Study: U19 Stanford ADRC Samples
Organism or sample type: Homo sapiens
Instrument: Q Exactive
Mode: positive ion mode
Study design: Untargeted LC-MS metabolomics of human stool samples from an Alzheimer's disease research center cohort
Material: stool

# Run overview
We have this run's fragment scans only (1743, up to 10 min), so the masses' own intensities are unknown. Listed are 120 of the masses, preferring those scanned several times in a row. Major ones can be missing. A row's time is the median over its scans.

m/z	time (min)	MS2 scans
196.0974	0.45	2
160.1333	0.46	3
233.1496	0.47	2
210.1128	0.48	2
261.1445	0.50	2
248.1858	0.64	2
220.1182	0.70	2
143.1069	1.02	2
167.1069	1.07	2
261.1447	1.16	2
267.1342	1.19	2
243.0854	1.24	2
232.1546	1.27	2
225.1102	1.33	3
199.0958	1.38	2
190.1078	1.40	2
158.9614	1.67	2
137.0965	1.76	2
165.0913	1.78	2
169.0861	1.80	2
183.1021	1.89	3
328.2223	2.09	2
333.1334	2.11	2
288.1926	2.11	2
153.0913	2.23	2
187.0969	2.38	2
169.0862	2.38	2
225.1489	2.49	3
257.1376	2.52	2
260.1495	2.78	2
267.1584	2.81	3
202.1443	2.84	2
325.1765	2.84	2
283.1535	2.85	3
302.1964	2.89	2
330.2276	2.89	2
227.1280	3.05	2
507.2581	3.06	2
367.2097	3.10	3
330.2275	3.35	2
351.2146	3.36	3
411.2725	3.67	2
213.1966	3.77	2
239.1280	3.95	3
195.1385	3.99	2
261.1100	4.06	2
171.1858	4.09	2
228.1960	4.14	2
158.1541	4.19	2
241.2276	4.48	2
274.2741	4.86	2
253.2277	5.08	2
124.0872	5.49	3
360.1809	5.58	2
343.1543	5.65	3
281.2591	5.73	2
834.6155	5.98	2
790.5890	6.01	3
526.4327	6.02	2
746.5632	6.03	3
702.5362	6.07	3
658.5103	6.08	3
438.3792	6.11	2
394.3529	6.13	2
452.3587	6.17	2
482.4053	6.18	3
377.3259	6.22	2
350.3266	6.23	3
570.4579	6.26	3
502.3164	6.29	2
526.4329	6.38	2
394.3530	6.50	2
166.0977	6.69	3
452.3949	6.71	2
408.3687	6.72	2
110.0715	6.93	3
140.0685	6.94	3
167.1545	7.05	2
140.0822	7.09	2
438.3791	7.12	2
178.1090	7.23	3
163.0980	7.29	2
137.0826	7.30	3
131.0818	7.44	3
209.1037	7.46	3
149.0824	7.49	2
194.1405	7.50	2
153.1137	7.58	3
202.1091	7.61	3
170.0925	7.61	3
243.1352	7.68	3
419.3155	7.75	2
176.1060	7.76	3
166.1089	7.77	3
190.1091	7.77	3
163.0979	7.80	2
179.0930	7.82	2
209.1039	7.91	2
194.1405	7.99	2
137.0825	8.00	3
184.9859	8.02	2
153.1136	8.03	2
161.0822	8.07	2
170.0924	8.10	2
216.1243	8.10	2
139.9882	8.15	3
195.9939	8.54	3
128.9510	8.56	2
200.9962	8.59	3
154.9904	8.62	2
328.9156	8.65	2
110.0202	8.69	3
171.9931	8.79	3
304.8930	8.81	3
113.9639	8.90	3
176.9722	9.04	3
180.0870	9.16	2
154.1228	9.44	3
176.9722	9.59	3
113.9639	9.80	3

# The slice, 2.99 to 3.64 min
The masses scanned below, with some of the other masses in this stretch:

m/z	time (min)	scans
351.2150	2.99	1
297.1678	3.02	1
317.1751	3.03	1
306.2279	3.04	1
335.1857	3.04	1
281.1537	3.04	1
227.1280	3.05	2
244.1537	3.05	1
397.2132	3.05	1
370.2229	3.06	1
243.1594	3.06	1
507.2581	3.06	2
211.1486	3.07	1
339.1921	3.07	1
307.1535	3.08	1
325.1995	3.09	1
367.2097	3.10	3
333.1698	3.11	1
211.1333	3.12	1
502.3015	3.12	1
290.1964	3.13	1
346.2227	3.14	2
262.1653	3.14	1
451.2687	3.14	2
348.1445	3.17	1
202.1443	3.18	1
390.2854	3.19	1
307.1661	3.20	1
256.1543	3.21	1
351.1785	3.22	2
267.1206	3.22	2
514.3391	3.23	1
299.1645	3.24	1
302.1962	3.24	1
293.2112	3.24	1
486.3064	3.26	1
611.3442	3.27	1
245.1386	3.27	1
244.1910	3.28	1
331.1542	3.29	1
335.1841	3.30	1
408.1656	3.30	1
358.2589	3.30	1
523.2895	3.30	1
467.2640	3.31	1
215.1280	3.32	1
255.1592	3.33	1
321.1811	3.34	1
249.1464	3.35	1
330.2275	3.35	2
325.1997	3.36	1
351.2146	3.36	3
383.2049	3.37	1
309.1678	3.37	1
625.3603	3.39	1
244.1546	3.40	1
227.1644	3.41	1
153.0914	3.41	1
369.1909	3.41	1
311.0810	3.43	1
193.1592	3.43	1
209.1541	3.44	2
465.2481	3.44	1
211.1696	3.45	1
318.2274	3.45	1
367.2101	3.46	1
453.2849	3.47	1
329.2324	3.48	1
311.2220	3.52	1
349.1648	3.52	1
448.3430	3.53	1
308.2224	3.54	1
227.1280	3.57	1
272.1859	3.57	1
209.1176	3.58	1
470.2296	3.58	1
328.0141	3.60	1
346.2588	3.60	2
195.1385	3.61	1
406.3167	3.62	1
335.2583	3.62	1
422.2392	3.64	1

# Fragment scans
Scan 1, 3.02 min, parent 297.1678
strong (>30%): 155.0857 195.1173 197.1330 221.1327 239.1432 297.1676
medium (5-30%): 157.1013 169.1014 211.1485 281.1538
Ion formula probably C14H26NaO5+. This spectrum alone may not be enough to confirm it. Much of the strong signal is not assigned to this ion.

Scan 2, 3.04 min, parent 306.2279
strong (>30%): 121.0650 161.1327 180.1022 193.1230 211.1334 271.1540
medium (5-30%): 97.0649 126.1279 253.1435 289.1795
Fragments with one fitting formula: 126.1279 C8H16N+, 97.0649 C6H9O+. Ranked ion formulas (unconfirmed): C15H32NO5+, score 0.25. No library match.

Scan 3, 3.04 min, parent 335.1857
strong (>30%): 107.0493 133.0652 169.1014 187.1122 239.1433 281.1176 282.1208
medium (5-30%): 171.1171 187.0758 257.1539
Likely formula C19H26O5 ([M+H]+, ion C19H27O5+).
Peak assignments:
- 107.0493 = C7H7O+
- 133.0652 = C9H9O+
- 169.1014 = C13H13+
- 171.1171 = C13H15+
- 187.0758 = C12H11O2+
- 187.1122 = C13H15O+
- 239.1433 = C17H19O+
- 257.1539 = C17H21O2+

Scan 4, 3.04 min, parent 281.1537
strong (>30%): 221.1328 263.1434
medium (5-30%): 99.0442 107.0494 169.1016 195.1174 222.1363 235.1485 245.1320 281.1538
Ion formula C19H21O2+; adduct and structure open.
Peak assignments:
- 99.0442 = C5H7O2+
- 107.0494 = C7H7O+
- 169.1016 = C13H13+
- 195.1174 = C15H15+
- 221.1328 = C17H17+
- 235.1485 = C18H19+
- 245.1320 = C19H17+
- 263.1434 = C19H19O+
- 281.1538 = C19H21O2+ precursor

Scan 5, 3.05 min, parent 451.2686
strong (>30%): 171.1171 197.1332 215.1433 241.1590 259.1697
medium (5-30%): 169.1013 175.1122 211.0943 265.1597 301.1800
Fragments with one fitting formula: 171.1171 C13H15+, 169.1013 C13H13+. No formula scored well. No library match.

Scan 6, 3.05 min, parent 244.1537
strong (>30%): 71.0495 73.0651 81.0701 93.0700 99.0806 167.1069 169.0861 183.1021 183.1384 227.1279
Ion formula probably C12H22NO4+.
Peak assignments:
- 71.0495 = C4H7O+
- 73.0651 = C4H9O+
- 81.0701 = C6H9+
- 93.0700 = C7H9+
- 99.0806 = C6H11O+
- 167.1069 = C10H15O2+
- 169.0861 = C9H13O3+
- 183.1021 = C10H15O3+
- 183.1384 = C11H19O2+
- 227.1279 = C12H19O4+

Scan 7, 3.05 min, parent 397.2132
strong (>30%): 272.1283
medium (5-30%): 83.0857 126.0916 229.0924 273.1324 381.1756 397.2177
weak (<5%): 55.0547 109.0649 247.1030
Ion formula probably C23H29N2O4+.
Peak assignments:
- 55.0547 = C4H7+
- 83.0857 = C6H11+
- 126.0916 = C7H12NO+
- 272.1283 = C16H18NO3+

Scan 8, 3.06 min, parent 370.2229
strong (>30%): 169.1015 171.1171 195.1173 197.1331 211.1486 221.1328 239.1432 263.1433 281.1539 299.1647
Likely formula C19H28O6 ([M+NH4]+, ion C19H32NO6+).
Peak assignments:
- 169.1015 = C13H13+
- 171.1171 = C13H15+
- 195.1173 = C15H15+
- 197.1331 = C15H17+
- 211.1486 = C16H19+
- 221.1328 = C17H17+
- 239.1432 = C17H19O+
- 281.1539 = C19H21O2+
- 299.1647 = C19H23O3+

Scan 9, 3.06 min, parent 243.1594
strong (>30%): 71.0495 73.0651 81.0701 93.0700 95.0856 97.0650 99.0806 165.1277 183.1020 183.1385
Losses from the precursor: C2H4O2 to 183.1385. Fragments with one fitting formula: 165.1277 C11H17O+, 99.0806 C6H11O+, 97.0650 C6H9O+, 95.0856 C7H11+, 93.0700 C7H9+, 81.0701 C6H9+, 73.0651 C4H9O+, 71.0495 C4H7O+. No formula scored well. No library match.

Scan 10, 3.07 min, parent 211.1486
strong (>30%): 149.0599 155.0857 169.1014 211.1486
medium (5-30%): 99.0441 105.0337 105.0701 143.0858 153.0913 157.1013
Ion formula probably C16H19+.
Peak assignments:
- 105.0701 = C8H9+
- 143.0858 = C11H11+
- 155.0857 = C12H11+
- 157.1013 = C12H13+
- 169.1014 = C13H13+
- 211.1486 = C16H19+ precursor

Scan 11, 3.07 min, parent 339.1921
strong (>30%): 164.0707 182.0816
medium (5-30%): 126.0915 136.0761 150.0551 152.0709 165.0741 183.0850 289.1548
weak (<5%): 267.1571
Fragments with one fitting formula: 152.0709 C8H10NO2+, 136.0761 C8H10NO+, 126.0915 C7H12NO+. Ranked ion formulas (unconfirmed): C17H27N2O5+, score 0.31. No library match.

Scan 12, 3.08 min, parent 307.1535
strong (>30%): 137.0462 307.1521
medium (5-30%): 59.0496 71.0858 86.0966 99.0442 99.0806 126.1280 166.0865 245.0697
Fragments with one fitting formula: 137.0462 C5H5N4O+, 126.1280 C8H16N+, 99.0806 C6H11O+, 99.0442 C5H7O2+, 86.0966 C5H12N+, 71.0858 C5H11+, 59.0496 C3H7O+. Possible markers: 86.0966 (leucine or isoleucine immonium). No formula scored well. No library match.

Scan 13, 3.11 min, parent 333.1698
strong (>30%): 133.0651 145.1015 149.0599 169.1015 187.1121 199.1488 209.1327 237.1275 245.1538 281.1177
Ion formula probably C19H25O5+.
Peak assignments:
- 133.0651 = C9H9O+
- 145.1015 = C11H13+
- 149.0599 = C9H9O2+
- 169.1015 = C13H13+
- 187.1121 = C13H15O+
- 199.1488 = C15H19+
- 209.1327 = C16H17+
- 237.1275 = C17H17O+
- 245.1538 = C16H21O2+
- 281.1177 = C18H17O3+

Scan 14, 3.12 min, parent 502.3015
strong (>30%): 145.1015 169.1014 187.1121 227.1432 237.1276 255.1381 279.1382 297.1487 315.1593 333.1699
Likely formula C25H40O9 ([M+NH4]+, ion C25H44NO9+).
Peak assignments:
- 145.1015 = C11H13+
- 169.1014 = C13H13+
- 187.1121 = C13H15O+
- 227.1432 = C16H19O+
- 237.1276 = C17H17O+
- 255.1381 = C17H19O2+

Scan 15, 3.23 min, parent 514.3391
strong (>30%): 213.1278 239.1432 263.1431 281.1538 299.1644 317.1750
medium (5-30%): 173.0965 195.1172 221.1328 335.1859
No formula scored well. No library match.

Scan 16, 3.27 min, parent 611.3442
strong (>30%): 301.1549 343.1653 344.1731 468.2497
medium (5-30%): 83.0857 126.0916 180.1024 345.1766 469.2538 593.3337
Likely formula C33H46N4O7 ([M+H]+, ion C33H47N4O7+). Class: Tetrapyrroles and derivatives.
Peak assignments:
- 83.0857 = C6H11+
- 126.0916 = C7H12NO+
- 180.1024 = C10H14NO2+
- 301.1549 = C17H21N2O3+
- 343.1653 = C19H23N2O4+
- 344.1731 = C19H24N2O4+•
- 468.2497 = C26H34N3O5+
- 593.3337 = C33H45N4O6+

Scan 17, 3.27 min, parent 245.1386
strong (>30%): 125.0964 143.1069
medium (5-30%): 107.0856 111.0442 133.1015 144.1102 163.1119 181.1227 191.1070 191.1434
Likely formula C12H20O5 ([M+H]+, ion C12H21O5+).
Peak assignments:
- 107.0856 = C8H11+
- 111.0442 = C6H7O2+
- 125.0964 = C8H13O+
- 133.1015 = C10H13+
- 143.1069 = C8H15O2+
- 163.1119 = C11H15O+
- 181.1227 = C11H17O2+
- 191.1070 = C12H15O2+

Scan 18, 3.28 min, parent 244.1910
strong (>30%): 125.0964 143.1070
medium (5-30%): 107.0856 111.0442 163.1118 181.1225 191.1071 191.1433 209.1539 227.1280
Likely formula C13H22O3 ([M+NH4]+, ion C13H26NO3+).
Peak assignments:
- 107.0856 = C8H11+
- 111.0442 = C6H7O2+
- 125.0964 = C8H13O+
- 143.1070 = C8H15O2+
- 163.1118 = C11H15O+
- 181.1225 = C11H17O2+
- 191.1433 = C13H19O+
- 209.1539 = C13H21O2+

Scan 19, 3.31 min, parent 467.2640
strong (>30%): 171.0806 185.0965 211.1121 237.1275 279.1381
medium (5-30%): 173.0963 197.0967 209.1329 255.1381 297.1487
Likely formula C25H38O8 ([M+H]+, ion C25H39O8+).
Peak assignments:
- 171.0806 = C12H11O+
- 173.0963 = C12H13O+
- 185.0965 = C13H13O+
- 197.0967 = C14H13O+
- 209.1329 = C16H17+
- 211.1121 = C15H15O+
- 237.1275 = C17H17O+
- 255.1381 = C17H19O2+

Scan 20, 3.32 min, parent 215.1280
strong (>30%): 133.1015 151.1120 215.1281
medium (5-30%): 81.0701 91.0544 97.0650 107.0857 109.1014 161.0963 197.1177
Ion formula C11H19O4+; adduct and structure open.
Peak assignments:
- 81.0701 = C6H9+
- 91.0544 = C7H7+
- 97.0650 = C6H9O+
- 107.0857 = C8H11+
- 109.1014 = C8H13+
- 133.1015 = C10H13+
- 151.1120 = C10H15O+
- 161.0963 = C11H13O+
- 197.1177 = C11H17O3+
- 215.1281 = C11H19O4+ precursor

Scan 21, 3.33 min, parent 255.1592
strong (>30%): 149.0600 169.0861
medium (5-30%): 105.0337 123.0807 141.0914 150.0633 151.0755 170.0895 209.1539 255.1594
Likely formula C14H22O4 ([M+H]+, ion C14H23O4+).
Peak assignments:
- 105.0337 = C7H5O+
- 123.0807 = C8H11O+
- 141.0914 = C8H13O2+
- 151.0755 = C9H11O2+
- 169.0861 = C9H13O3+
- 209.1539 = C13H21O2+
- 255.1594 = C14H23O4+ precursor

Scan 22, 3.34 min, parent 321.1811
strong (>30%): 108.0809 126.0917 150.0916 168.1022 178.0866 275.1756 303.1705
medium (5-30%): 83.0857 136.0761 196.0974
Ion formula C17H25N2O4+; adduct and structure open.
Peak assignments:
- 83.0857 = C6H11+
- 108.0809 = C7H10N+
- 126.0917 = C7H12NO+
- 136.0761 = C8H10NO+
- 150.0916 = C9H12NO+
- 168.1022 = C9H14NO2+
- 178.0866 = C10H12NO2+
- 196.0974 = C10H14NO3+
- 275.1756 = C16H23N2O2+
- 303.1705 = C17H23N2O3+

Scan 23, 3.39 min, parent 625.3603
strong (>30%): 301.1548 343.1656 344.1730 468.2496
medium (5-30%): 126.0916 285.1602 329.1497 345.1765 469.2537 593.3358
Likely formula C34H48N4O7 ([M+H]+, ion C34H49N4O7+).
Peak assignments:
- 126.0916 = C7H12NO+
- 285.1602 = C17H21N2O2+
- 301.1548 = C17H21N2O3+
- 329.1497 = C18H21N2O4+
- 343.1656 = C19H23N2O4+
- 344.1730 = C19H24N2O4+•
- 468.2496 = C26H34N3O5+
- 593.3358 = C33H45N4O6+

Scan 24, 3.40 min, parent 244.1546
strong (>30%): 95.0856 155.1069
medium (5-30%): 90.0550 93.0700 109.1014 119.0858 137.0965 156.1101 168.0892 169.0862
Ion formula C12H22NO4+; adduct and structure open.
Peak assignments:
- 90.0550 = C3H8NO2+
- 93.0700 = C7H9+
- 95.0856 = C7H11+
- 109.1014 = C8H13+
- 119.0858 = C9H11+
- 137.0965 = C9H13O+
- 155.1069 = C9H15O2+
- 169.0862 = C9H13O3+

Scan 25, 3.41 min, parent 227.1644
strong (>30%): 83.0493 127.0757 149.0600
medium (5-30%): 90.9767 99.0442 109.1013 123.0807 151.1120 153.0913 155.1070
Likely formula C13H22O3 ([M+H]+, ion C13H23O3+).
Peak assignments:
- 83.0493 = C5H7O+
- 99.0442 = C5H7O2+
- 109.1013 = C8H13+
- 123.0807 = C8H11O+
- 127.0757 = C7H11O2+
- 151.1120 = C10H15O+
- 153.0913 = C9H13O2+
- 155.1070 = C9H15O2+

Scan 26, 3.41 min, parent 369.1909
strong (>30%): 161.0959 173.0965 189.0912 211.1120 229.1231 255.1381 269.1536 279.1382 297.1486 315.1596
Likely formula C19H28O7 ([M+H]+, ion C19H29O7+).
Peak assignments:
- 161.0959 = C11H13O+
- 173.0965 = C12H13O+
- 189.0912 = C12H13O2+
- 255.1381 = C17H19O2+
- 269.1536 = C18H21O2+
- 279.1382 = C19H19O2+
- 297.1486 = C19H21O3+
- 315.1596 = C19H23O4+

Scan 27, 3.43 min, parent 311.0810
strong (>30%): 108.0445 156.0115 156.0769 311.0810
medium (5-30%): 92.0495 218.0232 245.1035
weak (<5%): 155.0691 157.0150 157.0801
Sulfadimethoxine, C12H14N4O4S, [M+H]+, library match (level 2). SMILES COc1cc(NS(=O)(=O)c2ccc(N)cc2)nc(OC)n1 Alternative with the same formula: Sulfadoxine (COc1ncnc(NS(=O)(=O)c2ccc(N)cc2)c1OC).
Peak assignments:
- 92.0495 = C6H6N+
- 108.0445 = C6H6NO+
- 156.0115 = C6H6NO2S+
- 156.0769 = C6H10N3O2+
- 218.0232 = C6H8N3O4S+
- 245.1035 = C12H13N4O2+
- 311.0810 = C12H15N4O4S+ precursor

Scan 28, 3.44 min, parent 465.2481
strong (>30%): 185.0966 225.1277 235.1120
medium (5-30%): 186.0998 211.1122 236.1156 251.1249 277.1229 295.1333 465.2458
Ion formula probably C25H37O8+. This scan alone may not settle the call.
Peak assignments:
- 185.0966 = C13H13O+
- 211.1122 = C15H15O+
- 225.1277 = C16H17O+
- 235.1120 = C17H15O+
- 465.2458 = C25H37O8+ precursor

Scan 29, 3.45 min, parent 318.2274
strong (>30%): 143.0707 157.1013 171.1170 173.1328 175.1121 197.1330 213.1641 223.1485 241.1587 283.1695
Ion formula probably C16H32NO5+. This spectrum alone may not be enough to confirm it.
Peak assignments:
- 143.0707 = C7H11O3+
- 157.1013 = C12H13+
- 171.1170 = C13H15+
- 173.1328 = C13H17+

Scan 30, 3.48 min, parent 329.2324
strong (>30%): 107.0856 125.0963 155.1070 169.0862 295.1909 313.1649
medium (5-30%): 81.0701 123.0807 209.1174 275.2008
Likely formula C18H32O5 ([M+H]+, ion C18H33O5+).
Peak assignments:
- 81.0701 = C6H9+
- 107.0856 = C8H11+
- 123.0807 = C8H11O+
- 125.0963 = C8H13O+
- 155.1070 = C9H15O2+
- 169.0862 = C9H13O3+
- 275.2008 = C18H27O2+
- 295.1909 = C17H27O4+

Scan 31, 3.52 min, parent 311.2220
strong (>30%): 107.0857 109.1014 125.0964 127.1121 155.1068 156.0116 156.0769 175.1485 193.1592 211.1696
Comes out with scan 30, and together they fit one molecule, C18H32O5, as [M+H]+ there and [M+H-H2O]+ here. So this ion is probably C18H31O4+.
Peak assignments:
- 107.0857 = C8H11+
- 109.1014 = C8H13+
- 125.0964 = C8H13O+
- 127.1121 = C8H15O+
- 155.1068 = C9H15O2+
- 175.1485 = C13H19+
- 193.1592 = C13H21O+
- 211.1696 = C13H23O2+

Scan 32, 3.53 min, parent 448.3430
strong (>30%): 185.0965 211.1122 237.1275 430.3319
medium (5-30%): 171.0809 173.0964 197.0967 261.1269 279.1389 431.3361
Ion formula C27H46NO4+; adduct and structure open.
Peak assignments:
- 171.0809 = C12H11O+
- 173.0964 = C12H13O+
- 185.0965 = C13H13O+
- 197.0967 = C14H13O+
- 211.1122 = C15H15O+
- 237.1275 = C17H17O+
- 430.3319 = C27H44NO3+

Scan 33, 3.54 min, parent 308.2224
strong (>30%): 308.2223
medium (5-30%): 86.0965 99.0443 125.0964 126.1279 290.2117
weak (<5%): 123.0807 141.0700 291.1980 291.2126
Ion formula C18H30NO3+; adduct and structure open.
Peak assignments:
- 86.0965 = C5H12N+
- 99.0443 = C5H7O2+
- 123.0807 = C8H11O+
- 125.0964 = C8H13O+
- 126.1279 = C8H16N+
- 141.0700 = C11H9+
- 290.2117 = C18H28NO2+
- 308.2223 = C18H30NO3+ precursor

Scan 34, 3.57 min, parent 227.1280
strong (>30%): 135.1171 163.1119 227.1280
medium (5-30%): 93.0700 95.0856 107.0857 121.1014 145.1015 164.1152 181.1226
Likely formula C12H18O4 ([M+H]+, ion C12H19O4+).
Peak assignments:
- 93.0700 = C7H9+
- 95.0856 = C7H11+
- 107.0857 = C8H11+
- 121.1014 = C9H13+
- 135.1171 = C10H15+
- 145.1015 = C11H13+
- 163.1119 = C11H15O+
- 181.1226 = C11H17O2+
- 227.1280 = C12H19O4+ precursor

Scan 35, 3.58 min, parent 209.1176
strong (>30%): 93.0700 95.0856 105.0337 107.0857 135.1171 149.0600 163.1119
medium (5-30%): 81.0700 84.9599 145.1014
Comes out with scan 34, and the two masses fit one molecule, C12H18O4, as [M+H]+ there and [M+H-H2O]+ here. That would make the ion C12H17O3+.
Peak assignments:
- 81.0700 = C6H9+
- 93.0700 = C7H9+
- 95.0856 = C7H11+
- 105.0337 = C7H5O+
- 107.0857 = C8H11+
- 135.1171 = C10H15+
- 145.1014 = C11H13+
- 149.0600 = C9H9O2+
- 163.1119 = C11H15O+

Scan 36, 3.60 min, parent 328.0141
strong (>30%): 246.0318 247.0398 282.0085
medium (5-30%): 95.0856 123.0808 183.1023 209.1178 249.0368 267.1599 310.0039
Likely formula C14H11Cl2NO4 ([M+H]+, ion C14H12Cl2NO4+). Class: Benzene and substituted derivatives.
Peak assignments:
- 123.0808 = C8H11O+
- 246.0318 = C13H9ClNO2+
- 247.0398 = C13H10ClNO2+•
- 282.0085 = C13H10Cl2NO2+
- 310.0039 = C14H10Cl2NO3+
Possible structures for C14H11Cl2NO4 [M+H]+ (probability):
- 46% 4',5-dihydroxydiclofenac, O=C(O)Cc1cc(O)ccc1Nc1c(Cl)cc(O)cc1Cl
- 4% O=C(O)Cc1c(O)cccc1Nc1c(Cl)ccc(O)c1Cl (in silico)
- 4% O=C(O)Cc1cc(O)ccc1Nc1c(Cl)ccc(O)c1Cl (in silico)
- 46% not listed

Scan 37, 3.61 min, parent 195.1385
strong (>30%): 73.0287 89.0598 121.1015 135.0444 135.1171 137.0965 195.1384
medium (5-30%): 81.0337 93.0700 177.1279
Ion formula C12H19O2+; adduct and structure open.
Peak assignments:
- 73.0287 = C3H5O2+
- 81.0337 = C5H5O+
- 93.0700 = C7H9+
- 121.1015 = C9H13+
- 135.1171 = C10H15+
- 137.0965 = C9H13O+
- 177.1279 = C12H17O+
- 195.1384 = C12H19O2+ precursor

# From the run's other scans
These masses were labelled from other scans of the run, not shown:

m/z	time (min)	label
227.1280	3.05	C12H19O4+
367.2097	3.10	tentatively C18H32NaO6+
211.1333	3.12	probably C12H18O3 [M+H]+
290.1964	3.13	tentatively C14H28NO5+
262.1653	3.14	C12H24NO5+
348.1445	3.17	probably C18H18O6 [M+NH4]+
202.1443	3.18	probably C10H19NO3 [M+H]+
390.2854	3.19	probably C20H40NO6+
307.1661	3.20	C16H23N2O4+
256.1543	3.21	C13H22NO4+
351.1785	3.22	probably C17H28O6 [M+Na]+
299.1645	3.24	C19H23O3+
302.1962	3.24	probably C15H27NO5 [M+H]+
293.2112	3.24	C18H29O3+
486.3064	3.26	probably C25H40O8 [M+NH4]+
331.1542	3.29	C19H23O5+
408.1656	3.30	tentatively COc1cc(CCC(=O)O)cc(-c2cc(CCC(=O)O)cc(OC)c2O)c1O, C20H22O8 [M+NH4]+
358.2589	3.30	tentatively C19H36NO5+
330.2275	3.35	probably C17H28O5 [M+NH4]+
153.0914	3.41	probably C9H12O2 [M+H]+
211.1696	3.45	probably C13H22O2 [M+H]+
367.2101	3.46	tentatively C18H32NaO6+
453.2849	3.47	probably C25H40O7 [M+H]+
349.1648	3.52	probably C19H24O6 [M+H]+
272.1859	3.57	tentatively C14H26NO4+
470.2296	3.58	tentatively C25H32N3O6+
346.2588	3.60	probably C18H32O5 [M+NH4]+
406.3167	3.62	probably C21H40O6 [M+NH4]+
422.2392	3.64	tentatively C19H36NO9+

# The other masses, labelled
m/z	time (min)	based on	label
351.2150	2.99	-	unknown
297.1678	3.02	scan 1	tentatively C14H26NaO5+ (the spectrum may be mixed)
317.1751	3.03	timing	probably [M+H-H2O]+ of the molecule that gives 335.1857 (C19H26O5)
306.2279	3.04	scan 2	unknown
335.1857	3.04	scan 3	probably C19H26O5 [M+H]+
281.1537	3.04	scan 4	C19H21O2+
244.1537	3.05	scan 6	tentatively C12H22NO4+
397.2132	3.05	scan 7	tentatively C23H29N2O4+
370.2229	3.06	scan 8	probably C19H28O6 [M+NH4]+
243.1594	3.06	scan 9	unknown
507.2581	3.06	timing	probably [M+Na]+ of the molecule that gives 502.3015 (C25H40O9)
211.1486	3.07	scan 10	tentatively C16H19+
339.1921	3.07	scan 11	unknown
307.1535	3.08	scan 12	unknown
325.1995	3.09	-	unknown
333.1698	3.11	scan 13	tentatively C19H25O5+
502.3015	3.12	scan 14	probably C25H40O9 [M+NH4]+
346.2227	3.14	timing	probably [M+NH4]+ of the molecule that gives 351.1785 (C17H28O6)
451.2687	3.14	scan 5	unknown
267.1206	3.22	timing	probably [M+Na]+ of the molecule that gives 245.1386 (C12H20O5)
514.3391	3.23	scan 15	unknown
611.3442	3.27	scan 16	probably C33H46N4O7 [M+H]+
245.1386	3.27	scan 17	probably C12H20O5 [M+H]+
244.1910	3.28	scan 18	probably C13H22O3 [M+NH4]+
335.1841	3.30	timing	probably [M+Na]+ of the molecule that gives 330.2275 (C17H28O5)
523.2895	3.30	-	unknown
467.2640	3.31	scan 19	probably C25H38O8 [M+H]+
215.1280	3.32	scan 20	C11H19O4+
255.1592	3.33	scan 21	probably C14H22O4 [M+H]+
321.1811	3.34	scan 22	C17H25N2O4+
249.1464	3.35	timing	probably [M+Na]+ of the molecule that gives 227.1644 (C13H22O3)
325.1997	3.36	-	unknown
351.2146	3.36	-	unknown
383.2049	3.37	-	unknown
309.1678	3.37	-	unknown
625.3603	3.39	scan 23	probably C34H48N4O7 [M+H]+
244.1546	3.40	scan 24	C12H22NO4+
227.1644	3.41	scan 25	probably C13H22O3 [M+H]+
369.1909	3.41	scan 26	probably C19H28O7 [M+H]+
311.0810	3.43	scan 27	putatively Sulfadimethoxine or an isomer, C12H14N4O4S [M+H]+, often an added standard
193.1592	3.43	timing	probably [M+H-H2O]+ of the molecule that gives 211.1696 (C13H22O2)
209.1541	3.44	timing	probably [M+H-H2O]+ of the molecule that gives 227.1644 (C13H22O3)
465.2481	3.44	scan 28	tentatively C25H37O8+
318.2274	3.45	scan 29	tentatively C16H32NO5+
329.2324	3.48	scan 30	probably C18H32O5 [M+H]+
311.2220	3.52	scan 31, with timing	probably [M+H-H2O]+ of the molecule that gives 329.2324 (C18H32O5)
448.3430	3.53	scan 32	C27H46NO4+
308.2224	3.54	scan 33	C18H30NO3+
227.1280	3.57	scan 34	probably C12H18O4 [M+H]+
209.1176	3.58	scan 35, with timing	probably [M+H-H2O]+ of the molecule that gives 227.1280 (C12H18O4)
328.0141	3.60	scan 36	probably C14H11Cl2NO4 [M+H]+
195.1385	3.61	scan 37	C12H19O2+
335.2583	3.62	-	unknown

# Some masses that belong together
- At 3.04 min, 2 masses probably come from one molecule, C19H26O5: 335.1857 [M+H]+ and 317.1751 [M+H-H2O]+.
- At 3.12 min, 2 masses probably come from one molecule, C25H40O9: 502.3015 [M+NH4]+ and 507.2581 [M+Na]+.
- At 3.22 min, 2 masses probably come from one molecule, C17H28O6: 351.1785 [M+Na]+ and 346.2227 [M+NH4]+.
- At 3.27 min, 2 masses probably come from one molecule, C12H20O5: 245.1386 [M+H]+ and 267.1206 [M+Na]+.
- At 3.35 min, 2 masses probably come from one molecule, C17H28O5: 330.2275 [M+NH4]+ and 335.1841 [M+Na]+.
- At 3.41 min, 3 masses probably come from one molecule, C13H22O3: 227.1644 [M+H]+, 249.1464 [M+Na]+ and 209.1541 [M+H-H2O]+.
- At 3.45 min, 2 masses probably come from one molecule, C13H22O2: 211.1696 [M+H]+ and 193.1592 [M+H-H2O]+.
- At 3.48 min, 2 masses probably come from one molecule, C18H32O5: 329.2324 [M+H]+ and 311.2220 [M+H-H2O]+.
- At 3.57 min, 2 masses probably come from one molecule, C12H18O4: 227.1280 [M+H]+ and 209.1176 [M+H-H2O]+.